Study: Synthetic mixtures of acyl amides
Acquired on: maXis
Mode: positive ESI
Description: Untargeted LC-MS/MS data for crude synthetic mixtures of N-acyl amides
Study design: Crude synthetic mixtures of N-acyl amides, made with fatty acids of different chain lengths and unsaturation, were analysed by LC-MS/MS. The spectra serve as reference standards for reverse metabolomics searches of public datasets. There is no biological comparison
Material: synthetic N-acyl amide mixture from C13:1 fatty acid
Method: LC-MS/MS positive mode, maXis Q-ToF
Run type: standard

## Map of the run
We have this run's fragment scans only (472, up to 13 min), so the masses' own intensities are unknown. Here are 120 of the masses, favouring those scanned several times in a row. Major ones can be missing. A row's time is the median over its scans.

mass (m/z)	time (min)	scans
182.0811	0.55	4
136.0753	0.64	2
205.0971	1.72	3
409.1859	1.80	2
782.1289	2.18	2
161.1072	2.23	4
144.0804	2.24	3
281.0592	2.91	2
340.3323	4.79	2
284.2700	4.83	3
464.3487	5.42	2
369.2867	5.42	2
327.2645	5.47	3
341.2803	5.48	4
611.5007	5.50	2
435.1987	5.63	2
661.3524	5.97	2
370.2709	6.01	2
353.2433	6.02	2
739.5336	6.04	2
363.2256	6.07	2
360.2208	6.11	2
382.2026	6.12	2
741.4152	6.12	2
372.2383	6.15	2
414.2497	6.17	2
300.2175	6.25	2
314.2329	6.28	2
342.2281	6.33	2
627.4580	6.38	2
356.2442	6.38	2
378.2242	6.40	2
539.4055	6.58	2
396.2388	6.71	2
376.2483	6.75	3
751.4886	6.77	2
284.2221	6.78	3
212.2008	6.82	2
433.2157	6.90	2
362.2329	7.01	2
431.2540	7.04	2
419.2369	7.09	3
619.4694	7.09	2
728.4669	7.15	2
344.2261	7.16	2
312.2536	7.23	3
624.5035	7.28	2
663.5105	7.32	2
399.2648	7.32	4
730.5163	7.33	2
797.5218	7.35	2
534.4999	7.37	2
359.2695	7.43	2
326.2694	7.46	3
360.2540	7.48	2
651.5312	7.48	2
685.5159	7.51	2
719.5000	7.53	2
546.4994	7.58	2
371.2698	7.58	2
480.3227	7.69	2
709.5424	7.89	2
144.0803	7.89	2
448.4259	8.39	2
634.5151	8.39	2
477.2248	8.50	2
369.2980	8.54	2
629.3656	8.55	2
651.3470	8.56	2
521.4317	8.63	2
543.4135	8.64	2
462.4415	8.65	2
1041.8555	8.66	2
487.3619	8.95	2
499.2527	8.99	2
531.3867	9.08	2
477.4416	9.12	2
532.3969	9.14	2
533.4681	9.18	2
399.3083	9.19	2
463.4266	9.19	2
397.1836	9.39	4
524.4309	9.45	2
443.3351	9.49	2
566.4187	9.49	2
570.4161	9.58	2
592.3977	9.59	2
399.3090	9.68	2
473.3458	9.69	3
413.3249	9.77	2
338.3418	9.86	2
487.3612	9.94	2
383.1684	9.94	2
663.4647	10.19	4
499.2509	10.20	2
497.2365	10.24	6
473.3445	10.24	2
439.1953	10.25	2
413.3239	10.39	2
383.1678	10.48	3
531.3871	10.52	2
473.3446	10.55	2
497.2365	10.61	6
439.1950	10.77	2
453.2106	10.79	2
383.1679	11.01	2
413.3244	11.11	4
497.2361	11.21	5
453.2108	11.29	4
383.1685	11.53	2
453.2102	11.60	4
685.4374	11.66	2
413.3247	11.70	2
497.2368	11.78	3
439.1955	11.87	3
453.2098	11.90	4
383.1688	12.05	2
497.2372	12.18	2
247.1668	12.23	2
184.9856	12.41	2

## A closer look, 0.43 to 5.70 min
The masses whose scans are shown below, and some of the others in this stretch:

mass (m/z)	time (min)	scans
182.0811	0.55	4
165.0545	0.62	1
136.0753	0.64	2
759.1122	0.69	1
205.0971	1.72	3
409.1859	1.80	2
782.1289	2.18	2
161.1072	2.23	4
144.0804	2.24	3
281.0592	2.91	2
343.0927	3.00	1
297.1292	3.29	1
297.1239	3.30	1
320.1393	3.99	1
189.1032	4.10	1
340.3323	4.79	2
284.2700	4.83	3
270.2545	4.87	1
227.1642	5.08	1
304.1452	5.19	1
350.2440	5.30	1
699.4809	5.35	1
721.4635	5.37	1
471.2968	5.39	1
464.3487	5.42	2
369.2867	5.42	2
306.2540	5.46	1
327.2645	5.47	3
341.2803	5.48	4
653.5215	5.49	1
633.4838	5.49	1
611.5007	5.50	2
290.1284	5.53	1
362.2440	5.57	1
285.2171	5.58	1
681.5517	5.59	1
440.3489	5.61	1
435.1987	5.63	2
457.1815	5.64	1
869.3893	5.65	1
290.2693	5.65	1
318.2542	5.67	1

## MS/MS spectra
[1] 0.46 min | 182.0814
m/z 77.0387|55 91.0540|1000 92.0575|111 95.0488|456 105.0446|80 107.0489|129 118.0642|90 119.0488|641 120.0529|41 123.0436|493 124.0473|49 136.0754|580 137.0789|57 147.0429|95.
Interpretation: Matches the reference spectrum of Tyrosine. Formula C9H11NO3, ion [M+H]+, structure NC(Cc1ccc(O)cc1)C(=O)O.
Peak formulas, by exact mass:
  77.0387 C6H5+ phenyl
  91.0540 C7H7+ benzyl/tropylium
  95.0488 C6H7O+ (piece *c1ccc(O)cc1)
  107.0489 C7H7O+ hydroxybenzyl
  118.0642 C8H8N+
  119.0488 C8H7O+
  123.0436 C7H7O2+
  136.0754 C8H10NO+ tyrosine immonium
  147.0429 C9H7O2+

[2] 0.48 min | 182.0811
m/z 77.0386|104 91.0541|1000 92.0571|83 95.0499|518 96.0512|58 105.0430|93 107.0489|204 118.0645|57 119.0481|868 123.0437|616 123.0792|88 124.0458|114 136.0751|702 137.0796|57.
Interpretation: Level 2: Tyrosine | C9H11NO3 | [M+H]+ | O=C(O)C(N)Cc1ccc(O)cc1 No standard was run, so an isomer is possible.
Peak formulas, by exact mass:
  77.0386 C6H5+ phenyl
  91.0541 C7H7+ benzyl/tropylium
  107.0489 C7H7O+ hydroxybenzyl
  119.0481 C8H7O+
  123.0437 C7H7O2+
  136.0751 C8H10NO+ tyrosine immonium

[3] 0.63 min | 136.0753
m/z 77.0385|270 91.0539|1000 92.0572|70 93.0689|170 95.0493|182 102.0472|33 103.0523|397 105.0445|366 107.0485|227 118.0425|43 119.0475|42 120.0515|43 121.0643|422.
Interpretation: Ion formula C8H10NO+; adduct and structure open. Possibly formed in the source.
Peak formulas, by exact mass:
  77.0385 C6H5+
  91.0539 C7H7+
  93.0689 C7H9+
  95.0493 C6H7O+
  107.0485 C7H7O+

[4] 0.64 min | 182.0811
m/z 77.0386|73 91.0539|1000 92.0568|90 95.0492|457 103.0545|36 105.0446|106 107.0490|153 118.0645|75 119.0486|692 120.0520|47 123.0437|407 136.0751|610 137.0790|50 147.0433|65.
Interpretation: Tyrosine, C9H11NO3, [M+H]+, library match (level 2). SMILES NC(Cc1ccc(O)cc1)C(=O)O.
Peak formulas, by exact mass:
  77.0386 C6H5+ phenyl
  91.0539 C7H7+ benzyl/tropylium
  95.0492 C6H7O+ (piece *c1ccc(O)cc1)
  103.0545 C8H7+
  107.0490 C7H7O+ hydroxybenzyl
  118.0645 C8H8N+
  119.0486 C8H7O+
  123.0437 C7H7O2+
  136.0751 C8H10NO+ tyrosine immonium
  147.0433 C9H7O2+

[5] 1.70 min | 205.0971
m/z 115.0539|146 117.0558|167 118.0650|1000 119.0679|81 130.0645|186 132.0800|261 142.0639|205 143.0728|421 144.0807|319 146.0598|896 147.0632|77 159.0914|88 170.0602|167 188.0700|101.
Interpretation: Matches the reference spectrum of Tryptophan. Formula C11H12N2O2, ion [M+H]+, structure NC(Cc1c[nH]c2ccccc12)C(=O)O.
Peak formulas, by exact mass:
  115.0539 C9H7+
  118.0650 C8H8N+ (piece *c1c[nH]c2ccccc12)
  130.0645 C9H8N+ indolylmethyl (quinolinium)
  132.0800 C9H10N+ (piece *Cc1c[nH]c2ccccc12)
  142.0639 C10H8N+
  143.0728 C10H9N+•
  144.0807 C10H10N+
  146.0598 C9H8NO+
  159.0914 C10H11N2+ tryptophan immonium
  170.0602 C11H8NO+
  188.0700 C11H10NO2+

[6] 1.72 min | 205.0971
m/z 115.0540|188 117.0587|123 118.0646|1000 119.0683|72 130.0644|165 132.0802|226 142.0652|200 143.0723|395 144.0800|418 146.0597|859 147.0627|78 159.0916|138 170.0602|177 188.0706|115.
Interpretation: [M+H]+ of Tryptophan (C11H12N2O2); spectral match. NC(Cc1c[nH]c2ccccc12)C(=O)O.
Peak formulas, by exact mass:
  115.0540 C9H7+
  118.0646 C8H8N+ (piece *c1c[nH]c2ccccc12)
  130.0644 C9H8N+ indolylmethyl (quinolinium)
  132.0802 C9H10N+ (piece *Cc1c[nH]c2ccccc12)
  142.0652 C10H8N+
  143.0723 C10H9N+•
  144.0800 C10H10N+
  146.0597 C9H8NO+
  159.0916 C10H11N2+ tryptophan immonium
  170.0602 C11H8NO+
  188.0706 C11H10NO2+

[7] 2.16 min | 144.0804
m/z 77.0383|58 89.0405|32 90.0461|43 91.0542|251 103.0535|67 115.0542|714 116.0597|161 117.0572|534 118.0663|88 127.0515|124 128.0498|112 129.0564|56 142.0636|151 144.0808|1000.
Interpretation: Ion formula C10H10N+; adduct and structure open. Class: Indoles and derivatives.
Peak formulas, by exact mass:
  77.0383 C6H5+
  91.0542 C7H7+
  103.0535 C8H7+
  115.0542 C9H7+
  117.0572 C8H7N+•
  128.0498 C9H6N+
  144.0808 precursor

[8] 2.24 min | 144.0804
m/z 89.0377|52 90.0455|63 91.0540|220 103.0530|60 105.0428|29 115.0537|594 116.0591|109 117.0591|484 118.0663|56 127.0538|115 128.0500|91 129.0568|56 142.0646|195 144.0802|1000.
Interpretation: Ion formula C10H10N+; adduct and structure open. Class: Indoles and derivatives.
Peak formulas, by exact mass:
  89.0377 C7H5+
  90.0455 C7H6+•
  91.0540 C7H7+
  103.0530 C8H7+
  115.0537 C9H7+
  127.0538 C10H7+
  128.0500 C9H6N+
  144.0802 precursor

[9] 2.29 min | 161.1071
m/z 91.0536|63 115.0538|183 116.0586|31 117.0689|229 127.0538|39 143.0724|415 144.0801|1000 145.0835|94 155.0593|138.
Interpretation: Likely Tryptamine, NCCc1c[nH]c2ccccc12 (C10H12N2, [M+H]+).
Peak formulas, by exact mass:
  91.0536 C7H7+
  115.0538 C9H7+
  117.0689 C9H9+
  143.0724 C10H9N+•
  144.0801 C10H10N+
Chance of each structure for C10H12N2 [M+H]+:
  Tryptamine, NCCc1c[nH]c2ccccc12 83%
  none of these 17%

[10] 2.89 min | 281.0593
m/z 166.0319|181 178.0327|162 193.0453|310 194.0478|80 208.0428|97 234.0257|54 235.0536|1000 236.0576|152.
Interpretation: C12H13N2O4S+; most likely C12H12N2O4S as [M+H]+. No structure assigned.
Peak formulas, by exact mass:
  166.0319 C8H8NOS+
  208.0428 C10H10NO2S+
  235.0536 C11H11N2O2S+

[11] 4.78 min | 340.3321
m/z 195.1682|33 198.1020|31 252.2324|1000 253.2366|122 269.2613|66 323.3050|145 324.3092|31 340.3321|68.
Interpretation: C20H42N3O+; most likely C20H41N3O as [M+H]+. No structure assigned.
Peak formulas, by exact mass:
  252.2324 C16H30NO+
  323.3050 C20H39N2O+
  340.3321 precursor

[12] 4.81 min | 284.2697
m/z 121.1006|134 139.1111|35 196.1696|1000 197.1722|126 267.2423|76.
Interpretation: C16H34N3O+; most likely C16H33N3O as [M+H]+. No structure assigned.
Peak formulas, by exact mass:
  121.1006 C9H13+
  196.1696 C12H22NO+
  267.2423 C16H31N2O+

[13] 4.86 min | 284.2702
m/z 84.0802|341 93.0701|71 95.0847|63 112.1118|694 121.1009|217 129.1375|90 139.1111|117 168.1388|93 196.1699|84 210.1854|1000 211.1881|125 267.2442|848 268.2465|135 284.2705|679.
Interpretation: C16H34N3O+; most likely C16H33N3O as [M+H]+. No structure assigned.
Peak formulas, by exact mass:
  84.0802 C5H10N+
  93.0701 C7H9+
  95.0847 C7H11+
  112.1118 C7H14N+
  121.1009 C9H13+
  129.1375 C7H17N2+
  139.1111 C9H15O+
  168.1388 C10H18NO+
  196.1699 C12H22NO+
  210.1854 C13H24NO+
  284.2705 precursor

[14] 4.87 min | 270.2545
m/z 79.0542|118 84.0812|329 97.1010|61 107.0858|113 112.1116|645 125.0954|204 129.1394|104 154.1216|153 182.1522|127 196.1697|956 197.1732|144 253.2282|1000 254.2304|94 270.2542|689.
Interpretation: C15H32N3O+; most likely C15H31N3O as [M+H]+. No structure assigned. Class: Carboximidic acids and derivatives.
Peak formulas, by exact mass:
  79.0542 C6H7+
  84.0812 C5H10N+
  97.1010 C7H13+
  107.0858 C8H11+
  112.1116 C7H14N+
  125.0954 C8H13O+
  154.1216 C9H16NO+
  196.1697 C12H22NO+
  270.2542 precursor

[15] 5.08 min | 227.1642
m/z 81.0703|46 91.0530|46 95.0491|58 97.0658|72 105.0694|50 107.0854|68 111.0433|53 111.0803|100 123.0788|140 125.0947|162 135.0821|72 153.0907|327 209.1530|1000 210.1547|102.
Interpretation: C13H23O3+; most likely C13H22O3 as [M+H]+. No structure assigned.
Peak formulas, by exact mass:
  81.0703 C6H9+
  91.0530 C7H7+
  95.0491 C6H7O+
  105.0694 C8H9+
  107.0854 C8H11+
  111.0433 C6H7O2+
  111.0803 C7H11O+
  153.0907 C9H13O2+
  209.1530 C13H21O2+

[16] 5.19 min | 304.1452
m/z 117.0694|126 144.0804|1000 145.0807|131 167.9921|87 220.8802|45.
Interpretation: C19H18N3O+; most likely C19H17N3O as [M+H]+. No structure assigned.
Peak formulas, by exact mass:
  117.0694 C9H9+
  144.0804 C10H10N+
Chance of each structure for C19H17N3O [M+H]+:
  Cc1cccc2c1ccn2CC(=O)Nc1ccc2cc[nH]c2c1 22%
  N-(1H-indol-5-yl)-2-(4-methyl-1H-indol-1-yl)acetamide, Cc1cccc2c1ccn2CC(=O)Nc1ccc2[nH]ccc2c1 11%
  Cc1ccc2c(ccn2CC(=O)Nc2ccc3[nH]ccc3c2)c1 6%
  N-(1H-indol-6-yl)-2-(5-methyl-1H-indol-1-yl)acetamide, Cc1ccc2c(ccn2CC(=O)Nc2ccc3cc[nH]c3c2)c1 4%
  N-(1H-indol-4-yl)-2-(4-methyl-1H-indol-1-yl)acetamide, Cc1cccc2c1ccn2CC(=O)Nc1cccc2[nH]ccc12 4%
  none of these 53%

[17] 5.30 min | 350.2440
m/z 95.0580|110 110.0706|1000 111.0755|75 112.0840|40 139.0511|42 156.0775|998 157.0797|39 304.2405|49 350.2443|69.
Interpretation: Ion formula C19H32N3O3+; adduct and structure open. Class: Carboxylic acids and derivatives.
Peak formulas, by exact mass:
  110.0706 C5H8N3+
  350.2443 precursor

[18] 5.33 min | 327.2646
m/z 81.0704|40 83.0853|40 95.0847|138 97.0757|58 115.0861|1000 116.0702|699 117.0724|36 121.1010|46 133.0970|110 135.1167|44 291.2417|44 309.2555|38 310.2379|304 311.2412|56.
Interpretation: C18H35N2O3+; most likely C18H34N2O3 as [M+H]+. No structure assigned.
Peak formulas, by exact mass:
  95.0847 C7H11+
  97.0757 C5H9N2+
  115.0861 C5H11N2O+
  116.0702 C5H10NO2+
  121.1010 C9H13+
  133.0970 C5H13N2O2+
  135.1167 C10H15+
  291.2417 C18H31N2O+
  310.2379 C18H32NO3+

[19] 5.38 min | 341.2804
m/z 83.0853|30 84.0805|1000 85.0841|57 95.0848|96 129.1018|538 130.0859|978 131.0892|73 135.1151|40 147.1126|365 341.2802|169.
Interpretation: C19H37N2O3+; most likely C19H36N2O3 as [M+H]+. No structure assigned. Class: Carboxylic acids and derivatives.
Peak formulas, by exact mass:
  84.0805 C5H10N+
  95.0848 C7H11+
  129.1018 C6H13N2O+
  130.0859 C6H12NO2+
  147.1126 C6H15N2O2+
  341.2802 precursor

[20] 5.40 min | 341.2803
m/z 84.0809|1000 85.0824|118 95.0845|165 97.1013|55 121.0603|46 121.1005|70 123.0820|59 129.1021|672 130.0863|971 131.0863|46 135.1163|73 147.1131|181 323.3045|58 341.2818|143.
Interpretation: C19H37N2O3+; most likely C19H36N2O3 as [M+H]+. No structure assigned.
Peak formulas, by exact mass:
  84.0809 C5H10N+
  95.0845 C7H11+
  97.1013 C7H13+
  121.0603 C3H9N2O3+
  121.1005 C9H13+
  129.1021 C6H13N2O+
  130.0863 C6H12NO2+
  135.1163 C10H15+
  147.1131 C6H15N2O2+
  341.2818 precursor

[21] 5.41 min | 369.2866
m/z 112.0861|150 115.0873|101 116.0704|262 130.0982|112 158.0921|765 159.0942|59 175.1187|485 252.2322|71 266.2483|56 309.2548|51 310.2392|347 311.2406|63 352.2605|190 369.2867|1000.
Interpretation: C19H37N4O3+; most likely C19H36N4O3 as [M+H]+. No structure assigned.
Peak formulas, by exact mass:
  112.0861 C5H10N3+
  116.0704 C5H10NO2+
  158.0921 C6H12N3O2+
  175.1187 C6H15N4O2+
  252.2322 C16H30NO+
  266.2483 C17H32NO+
  369.2867 precursor

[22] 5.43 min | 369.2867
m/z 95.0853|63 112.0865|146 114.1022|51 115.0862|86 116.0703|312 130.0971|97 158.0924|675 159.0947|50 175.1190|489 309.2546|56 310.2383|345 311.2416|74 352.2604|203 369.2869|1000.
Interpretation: C19H37N4O3+; most likely C19H36N4O3 as [M+H]+. No structure assigned.
Peak formulas, by exact mass:
  95.0853 C7H11+
  112.0865 C5H10N3+
  114.1022 C5H12N3+
  115.0862 C5H11N2O+
  116.0703 C5H10NO2+
  130.0971 C5H12N3O+
  158.0924 C6H12N3O2+
  175.1190 C6H15N4O2+
  369.2869 precursor

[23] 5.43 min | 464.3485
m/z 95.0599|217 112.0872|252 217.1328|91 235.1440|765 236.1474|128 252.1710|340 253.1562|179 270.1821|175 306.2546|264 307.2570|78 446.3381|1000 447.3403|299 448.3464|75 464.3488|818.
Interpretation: C26H46N3O4+ fits the precursor's mass; [M+H]+ of C26H45N3O4. Structure not assigned.
Peak formulas, by exact mass:
  95.0599 C5H7N2+
  112.0872 C5H10N3+
  217.1328 C13H17N2O+
  235.1440 C13H19N2O2+
  253.1562 C16H19N3+•
  446.3381 C26H44N3O3+
  464.3488 precursor

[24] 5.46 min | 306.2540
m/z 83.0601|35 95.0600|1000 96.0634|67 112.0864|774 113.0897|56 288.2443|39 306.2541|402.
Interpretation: Ion formula C18H32N3O+; adduct and structure open.
Peak formulas, by exact mass:
  95.0600 C5H7N2+
  112.0864 C5H10N3+
  306.2541 precursor

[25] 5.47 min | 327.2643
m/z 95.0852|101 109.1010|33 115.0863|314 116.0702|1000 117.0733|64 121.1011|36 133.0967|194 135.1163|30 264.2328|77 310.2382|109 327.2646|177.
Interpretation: Ion formula C18H35N2O3+; adduct and structure open.
Peak formulas, by exact mass:
  95.0852 C7H11+
  115.0863 C5H11N2O+
  116.0702 C5H10NO2+
  133.0967 C5H13N2O2+
  310.2382 C18H32NO3+
  327.2646 precursor

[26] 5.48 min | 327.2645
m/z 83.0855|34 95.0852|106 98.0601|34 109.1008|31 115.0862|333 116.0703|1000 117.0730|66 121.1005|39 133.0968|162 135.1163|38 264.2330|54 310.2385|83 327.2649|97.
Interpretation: Ion formula C18H35N2O3+; adduct and structure open.
Peak formulas, by exact mass:
  95.0852 C7H11+
  115.0862 C5H11N2O+
  116.0703 C5H10NO2+
  133.0968 C5H13N2O2+
  327.2649 precursor

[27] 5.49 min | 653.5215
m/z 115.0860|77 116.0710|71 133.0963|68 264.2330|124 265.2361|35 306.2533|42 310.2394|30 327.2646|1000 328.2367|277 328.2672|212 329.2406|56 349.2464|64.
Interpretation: Elutes with scan 18, and together they fit one molecule, C18H34N2O3, as [M+H]+ there and [2M+H]+ here. So this ion is probably C36H69N4O6+.
Peak formulas, by exact mass:
  115.0860 C5H11N2O+
  116.0710 C5H10NO2+
  133.0963 C5H13N2O2+
  306.2533 C18H32N3O+
  327.2646 C18H35N2O3+
  328.2367 C20H30N3O+
  349.2464 C20H33N2O3+

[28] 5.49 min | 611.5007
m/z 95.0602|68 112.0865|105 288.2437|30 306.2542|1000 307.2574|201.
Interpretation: Possibly a dimer of the ion at 306.2542. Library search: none. Formula: undetermined. Low-mass fragments fit 112.0865 C5H10N3+, 95.0602 C5H7N2+.

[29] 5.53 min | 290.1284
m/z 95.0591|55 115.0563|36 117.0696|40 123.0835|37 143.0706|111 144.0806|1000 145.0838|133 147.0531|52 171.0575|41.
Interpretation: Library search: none. Formula: undetermined. Low-mass fragments fit 144.0806 C10H10N+, 143.0706 C7H11O3+.

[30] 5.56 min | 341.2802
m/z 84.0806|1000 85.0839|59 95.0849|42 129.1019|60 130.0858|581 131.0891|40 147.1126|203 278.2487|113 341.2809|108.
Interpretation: Ion formula C19H37N2O3+; adduct and structure open. Class: Carboxylic acids and derivatives.
Peak formulas, by exact mass:
  84.0806 C5H10N+
  95.0849 C7H11+
  129.1019 C6H13N2O+
  130.0858 C6H12NO2+
  147.1126 C6H15N2O2+
  341.2809 precursor

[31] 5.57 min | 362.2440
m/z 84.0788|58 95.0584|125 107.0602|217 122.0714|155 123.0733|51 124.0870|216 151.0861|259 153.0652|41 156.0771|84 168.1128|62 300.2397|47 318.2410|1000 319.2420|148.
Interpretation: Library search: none. Candidate ion formulas, none certain: C20H32N3O3+ 0.71. The first would be C20H31N3O3 as [M+H]+. If C20H32N3O3+: assigned ions: 168.1128 C8H14N3O+, 156.0771 C6H10N3O2+, 153.0652 C7H9N2O2+, 151.0861 C8H11N2O+, 124.0870 C6H10N3+, 122.0714 C6H8N3+, 107.0602 C6H7N2+.

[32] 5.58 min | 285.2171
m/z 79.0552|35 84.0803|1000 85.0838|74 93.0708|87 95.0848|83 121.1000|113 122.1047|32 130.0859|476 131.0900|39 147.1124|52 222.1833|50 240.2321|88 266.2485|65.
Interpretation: C15H29N2O3+; most likely C15H28N2O3 as [M+H]+. No structure assigned. Class: Carboxylic acids and derivatives.
Peak formulas, by exact mass:
  84.0803 C5H10N+
  95.0848 C7H11+
  121.1000 C9H13+
  130.0859 C6H12NO2+
  147.1124 C6H15N2O2+

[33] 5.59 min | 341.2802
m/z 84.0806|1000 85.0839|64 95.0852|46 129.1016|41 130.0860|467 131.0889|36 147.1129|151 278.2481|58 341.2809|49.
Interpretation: Ion formula C19H37N2O3+; adduct and structure open.
Peak formulas, by exact mass:
  84.0806 C5H10N+
  95.0852 C7H11+
  129.1016 C6H13N2O+
  130.0860 C6H12NO2+
  147.1129 C6H15N2O2+
  278.2481 C18H32NO+
  341.2809 precursor

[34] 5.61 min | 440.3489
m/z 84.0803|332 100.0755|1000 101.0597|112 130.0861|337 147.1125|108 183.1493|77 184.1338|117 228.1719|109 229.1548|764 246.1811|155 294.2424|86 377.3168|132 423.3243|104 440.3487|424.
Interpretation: Ion formula probably C24H46N3O4+.
Peak formulas, by exact mass:
  84.0803 C5H10N+
  100.0755 C5H10NO+
  101.0597 C5H9O2+
  130.0861 C6H12NO2+
  147.1125 C6H15N2O2+
  183.1493 C10H19N2O+
  229.1548 C11H21N2O3+
  246.1811 C11H24N3O3+
  294.2424 C18H32NO2+
  377.3168 C23H41N2O2+
  440.3487 precursor

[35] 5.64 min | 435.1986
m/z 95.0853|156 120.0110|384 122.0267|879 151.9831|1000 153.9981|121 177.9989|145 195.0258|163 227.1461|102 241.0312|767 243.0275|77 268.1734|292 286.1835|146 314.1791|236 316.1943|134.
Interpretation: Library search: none. Formula: undetermined. Low-mass fragments fit 95.0853 C7H11+.

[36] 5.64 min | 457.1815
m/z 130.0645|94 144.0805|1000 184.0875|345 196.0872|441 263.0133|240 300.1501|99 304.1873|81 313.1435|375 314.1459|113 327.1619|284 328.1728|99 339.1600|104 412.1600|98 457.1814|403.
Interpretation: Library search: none. Formula: undetermined. Low-mass fragments fit 144.0805 C10H10N+, 130.0645 C9H8N+.

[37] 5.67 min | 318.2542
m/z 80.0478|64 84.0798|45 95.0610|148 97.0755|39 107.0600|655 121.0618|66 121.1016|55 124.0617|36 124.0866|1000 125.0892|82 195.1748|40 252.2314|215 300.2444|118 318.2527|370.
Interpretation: C19H32N3O+; most likely C19H31N3O as [M+H]+. No structure assigned.
Peak formulas, by exact mass:
  84.0798 C5H10N+
  95.0610 C5H7N2+
  107.0600 C6H7N2+
  121.1016 C9H13+
  124.0866 C6H10N3+
  252.2314 C16H30NO+
  318.2527 precursor

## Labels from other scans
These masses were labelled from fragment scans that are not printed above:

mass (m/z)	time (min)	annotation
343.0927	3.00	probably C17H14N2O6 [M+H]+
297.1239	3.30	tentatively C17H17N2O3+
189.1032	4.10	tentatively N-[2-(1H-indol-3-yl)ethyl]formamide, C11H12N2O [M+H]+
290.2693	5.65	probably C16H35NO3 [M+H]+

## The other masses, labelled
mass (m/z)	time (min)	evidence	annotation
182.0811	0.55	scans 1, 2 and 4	putatively Tyrosine, C9H11NO3 [M+H]+
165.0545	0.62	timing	probably [M+H-NH3]+ of the molecule that gives 182.0811 (putatively Tyrosine)
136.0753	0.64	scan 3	C8H10NO+
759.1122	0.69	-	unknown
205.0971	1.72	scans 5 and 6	putatively Tryptophan, C11H12N2O2 [M+H]+
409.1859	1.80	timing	probably [2M+H]+ of the molecule that gives 205.0971 (putatively Tryptophan)
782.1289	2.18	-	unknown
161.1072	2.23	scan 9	likely Tryptamine, C10H12N2 [M+H]+
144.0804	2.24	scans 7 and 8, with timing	probably [M+H-NH3]+ of the molecule that gives 161.1072 (likely Tryptamine)
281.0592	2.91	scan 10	probably C12H12N2O4S [M+H]+
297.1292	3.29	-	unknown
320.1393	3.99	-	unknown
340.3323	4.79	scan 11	probably C20H41N3O [M+H]+
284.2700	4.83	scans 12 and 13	probably C16H33N3O [M+H]+
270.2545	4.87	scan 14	probably C15H31N3O [M+H]+
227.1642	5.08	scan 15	probably C13H22O3 [M+H]+
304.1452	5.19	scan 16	probably C19H17N3O [M+H]+
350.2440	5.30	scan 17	C19H32N3O3+
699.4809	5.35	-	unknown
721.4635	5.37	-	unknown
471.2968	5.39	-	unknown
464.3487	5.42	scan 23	probably C26H45N3O4 [M+H]+
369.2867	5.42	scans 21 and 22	probably C19H36N4O3 [M+H]+
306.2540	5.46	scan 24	C18H32N3O+
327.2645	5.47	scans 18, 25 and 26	probably C18H34N2O3 [M+H]+
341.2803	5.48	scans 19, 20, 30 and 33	probably C19H36N2O3 [M+H]+
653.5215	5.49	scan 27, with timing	probably [2M+H]+ of the molecule that gives 327.2645 (C18H34N2O3)
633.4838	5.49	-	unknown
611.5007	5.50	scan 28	unknown
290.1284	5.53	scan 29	unknown
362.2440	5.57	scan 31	unknown
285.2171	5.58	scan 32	probably C15H28N2O3 [M+H]+
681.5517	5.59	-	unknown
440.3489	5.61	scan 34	tentatively C24H46N3O4+
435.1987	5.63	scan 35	unknown
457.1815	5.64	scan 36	unknown
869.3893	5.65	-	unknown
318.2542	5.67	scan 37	probably C19H31N3O [M+H]+

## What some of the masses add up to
- At 0.55 min, 2 masses probably come from one molecule, putatively Tyrosine (C9H11NO3): 182.0811 [M+H]+ and 165.0545 [M+H-NH3]+.
- At 1.72 min, 2 masses probably come from one molecule, putatively Tryptophan (C11H12N2O2): 205.0971 [M+H]+ and 409.1859 [2M+H]+.
- At 2.23 min, 2 masses probably come from one molecule, likely Tryptamine (C10H12N2): 161.1072 [M+H]+ and 144.0804 [M+H-NH3]+.
- At 5.47 min, 2 masses probably come from one molecule, C18H34N2O3: 327.2645 [M+H]+ and 653.5215 [2M+H]+.